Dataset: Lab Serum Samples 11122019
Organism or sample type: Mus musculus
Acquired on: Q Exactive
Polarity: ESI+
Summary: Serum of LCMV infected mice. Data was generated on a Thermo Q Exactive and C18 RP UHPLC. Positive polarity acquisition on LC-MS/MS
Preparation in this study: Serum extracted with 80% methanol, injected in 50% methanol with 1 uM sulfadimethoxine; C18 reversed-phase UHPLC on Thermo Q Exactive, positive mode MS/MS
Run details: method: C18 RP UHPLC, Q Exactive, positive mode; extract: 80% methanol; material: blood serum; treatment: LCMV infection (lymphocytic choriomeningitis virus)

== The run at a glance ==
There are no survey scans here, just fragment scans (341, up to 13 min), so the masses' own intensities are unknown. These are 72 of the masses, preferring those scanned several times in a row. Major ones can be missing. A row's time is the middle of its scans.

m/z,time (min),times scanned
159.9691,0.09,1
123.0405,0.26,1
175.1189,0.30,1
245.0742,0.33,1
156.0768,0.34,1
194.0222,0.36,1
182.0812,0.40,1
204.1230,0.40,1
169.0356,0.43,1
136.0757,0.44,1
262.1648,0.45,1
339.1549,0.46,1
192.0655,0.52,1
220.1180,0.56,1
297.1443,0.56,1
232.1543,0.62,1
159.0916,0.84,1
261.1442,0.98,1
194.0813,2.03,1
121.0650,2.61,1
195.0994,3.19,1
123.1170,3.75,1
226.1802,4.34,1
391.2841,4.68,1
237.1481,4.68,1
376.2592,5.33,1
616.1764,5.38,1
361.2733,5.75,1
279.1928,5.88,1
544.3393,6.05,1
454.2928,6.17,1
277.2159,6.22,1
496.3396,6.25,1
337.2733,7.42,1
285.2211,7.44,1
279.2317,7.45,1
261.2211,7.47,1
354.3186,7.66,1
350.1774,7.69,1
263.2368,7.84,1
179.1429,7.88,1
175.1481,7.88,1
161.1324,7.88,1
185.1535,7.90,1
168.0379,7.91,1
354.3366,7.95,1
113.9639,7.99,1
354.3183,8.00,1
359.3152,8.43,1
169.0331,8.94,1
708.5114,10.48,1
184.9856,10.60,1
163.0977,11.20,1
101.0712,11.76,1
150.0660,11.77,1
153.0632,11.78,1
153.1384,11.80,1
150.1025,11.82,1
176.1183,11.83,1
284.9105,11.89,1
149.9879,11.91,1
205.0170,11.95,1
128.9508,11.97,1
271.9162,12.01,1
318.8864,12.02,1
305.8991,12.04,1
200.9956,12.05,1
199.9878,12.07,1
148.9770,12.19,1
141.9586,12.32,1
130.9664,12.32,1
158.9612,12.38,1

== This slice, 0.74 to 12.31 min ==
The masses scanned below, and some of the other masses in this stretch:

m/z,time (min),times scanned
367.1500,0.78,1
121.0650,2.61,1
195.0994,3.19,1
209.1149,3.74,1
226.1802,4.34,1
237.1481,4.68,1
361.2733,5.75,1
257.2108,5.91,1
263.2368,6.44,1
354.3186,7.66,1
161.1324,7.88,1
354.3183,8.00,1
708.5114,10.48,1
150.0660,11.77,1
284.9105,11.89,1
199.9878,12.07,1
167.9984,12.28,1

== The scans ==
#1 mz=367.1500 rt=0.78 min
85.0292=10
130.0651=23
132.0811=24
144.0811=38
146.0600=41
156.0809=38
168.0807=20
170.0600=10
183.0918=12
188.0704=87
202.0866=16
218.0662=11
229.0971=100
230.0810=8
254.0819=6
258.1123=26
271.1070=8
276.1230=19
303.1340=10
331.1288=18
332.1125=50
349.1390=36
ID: [M+H]+ of C17H22N2O7; probably 1-beta-D-Glucopyranosyl-L-tryptophan, NC(Cc1cn(C2OC(CO)C(O)C(O)C2O)c2ccccc12)C(=O)O or a near isomer. Confidence 0.86.
Peak assignments: m/z 85.0292 C4H5O2+; m/z 130.0651 C9H8N+; m/z 132.0811 C9H10N+; m/z 144.0811 C10H10N+; m/z 146.0600 C9H8NO+; m/z 156.0809 C11H10N+; m/z 168.0807 C12H10N+ loss of C5H13NO7; m/z 170.0600 C11H8NO+ loss of C6H15NO6; m/z 183.0918 C12H11N2+ loss of C5H12O7; m/z 188.0704 C11H10NO2+ loss of C6H13NO5; m/z 202.0866 C12H12NO2+ loss of C5H11NO5; m/z 218.0662 C8H12NO6+ loss of C9H11NO; m/z 229.0971 C13H13N2O2+ loss of C4H10O5; m/z 230.0810 C13H12NO3+ loss of C4H11NO4; m/z 254.0819 C15H12NO3+; m/z 258.1123 C15H16NO3+ loss of C2H7NO4; m/z 276.1230 C15H18NO4+ loss of C2H5NO3; m/z 303.1340 C16H19N2O4+ loss of CH2O2 + H2O; m/z 331.1288 C17H19N2O5+ loss of 2 H2O

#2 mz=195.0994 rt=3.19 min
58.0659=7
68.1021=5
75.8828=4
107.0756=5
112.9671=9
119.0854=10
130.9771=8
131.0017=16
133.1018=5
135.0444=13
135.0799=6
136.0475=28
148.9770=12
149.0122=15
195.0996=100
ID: No formula scored well. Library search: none.

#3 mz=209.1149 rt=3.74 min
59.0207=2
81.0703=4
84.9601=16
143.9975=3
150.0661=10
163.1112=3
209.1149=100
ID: Tentative composition C10H18NaO3+. A better scan would help confirm this.

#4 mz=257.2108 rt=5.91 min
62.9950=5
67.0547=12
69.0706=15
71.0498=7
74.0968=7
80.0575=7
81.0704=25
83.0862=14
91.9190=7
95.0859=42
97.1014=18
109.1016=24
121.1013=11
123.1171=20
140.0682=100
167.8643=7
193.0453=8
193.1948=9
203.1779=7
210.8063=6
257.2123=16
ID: Tentative composition C15H29O3+. Confidence 0.77.
Peak assignments: m/z 67.0547 C5H7+ loss of C10H22O3; m/z 69.0706 C5H9+ loss of C10H20O3; m/z 71.0498 C4H7O+ loss of C11H22O2; m/z 81.0704 C6H9+ loss of C9H20O3; m/z 83.0862 C6H11+ loss of C9H18O3; m/z 95.0859 C7H11+ loss of C8H18O3; m/z 97.1014 C7H13+ loss of C8H16O3; m/z 109.1016 C8H13+ loss of C7H16O3; m/z 121.1013 C9H13+; m/z 123.1171 C9H15+ loss of C6H14O3; m/z 193.1948 C14H25+ loss of CH2O2 + H2O; m/z 257.2123 C15H29O3+ (precursor)

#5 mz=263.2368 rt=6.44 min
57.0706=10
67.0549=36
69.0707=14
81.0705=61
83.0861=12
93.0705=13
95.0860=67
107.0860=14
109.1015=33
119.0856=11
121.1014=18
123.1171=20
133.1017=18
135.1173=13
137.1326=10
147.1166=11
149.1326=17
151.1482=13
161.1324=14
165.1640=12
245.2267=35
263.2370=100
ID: Composition C18H31O+; not identified further. Confidence 1.00. Likely class: Fatty Acyls.
Peak assignments: m/z 57.0706 C4H9+; m/z 67.0549 C5H7+ loss of C13H24O; m/z 69.0707 C5H9+ loss of C13H22O; m/z 81.0705 C6H9+ loss of C12H22O; m/z 83.0861 C6H11+ loss of C12H20O; m/z 93.0705 C7H9+ loss of C11H22O; m/z 95.0860 C7H11+ loss of C11H20O; m/z 107.0860 C8H11+ loss of C10H20O; m/z 109.1015 C8H13+ loss of C10H18O; m/z 119.0856 C9H11+ loss of C9H20O; m/z 121.1014 C9H13+ loss of C9H18O; m/z 123.1171 C9H15+ loss of C9H16O; m/z 133.1017 C10H13+ loss of C8H18O; m/z 135.1173 C10H15+ loss of C8H16O; m/z 137.1326 C10H17+ loss of C8H14O; m/z 147.1166 C11H15+ loss of C7H16O; m/z 149.1326 C11H17+ loss of C7H14O; m/z 151.1482 C11H19+ loss of C7H12O; m/z 161.1324 C12H17+ loss of C6H14O; m/z 165.1640 C12H21+ loss of C6H10O; m/z 245.2267 C18H29+ loss of H2O; m/z 263.2370 C18H31O+ (precursor)

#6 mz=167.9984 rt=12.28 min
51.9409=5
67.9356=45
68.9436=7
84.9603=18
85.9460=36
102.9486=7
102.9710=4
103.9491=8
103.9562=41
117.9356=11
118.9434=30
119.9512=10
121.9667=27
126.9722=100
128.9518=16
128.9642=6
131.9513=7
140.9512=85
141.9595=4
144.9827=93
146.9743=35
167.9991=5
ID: Reads as inorganic or metal-containing ion. Confidence 0.80.

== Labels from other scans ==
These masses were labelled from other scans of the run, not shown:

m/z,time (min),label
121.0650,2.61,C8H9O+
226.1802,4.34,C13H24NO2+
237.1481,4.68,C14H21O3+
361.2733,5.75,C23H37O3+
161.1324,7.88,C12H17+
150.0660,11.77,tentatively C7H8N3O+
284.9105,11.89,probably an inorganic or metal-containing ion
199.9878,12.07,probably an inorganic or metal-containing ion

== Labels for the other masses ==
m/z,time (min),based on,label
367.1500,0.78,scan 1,"likely 1-beta-D-Glucopyranosyl-L-tryptophan or an isomer, C17H22N2O7 [M+H]+"
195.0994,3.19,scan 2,unlabelled
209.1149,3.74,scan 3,tentatively C10H18NaO3+
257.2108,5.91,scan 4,tentatively C15H29O3+
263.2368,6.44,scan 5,C18H31O+
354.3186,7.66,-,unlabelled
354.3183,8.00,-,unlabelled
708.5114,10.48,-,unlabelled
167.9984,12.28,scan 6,probably an inorganic or metal-containing ion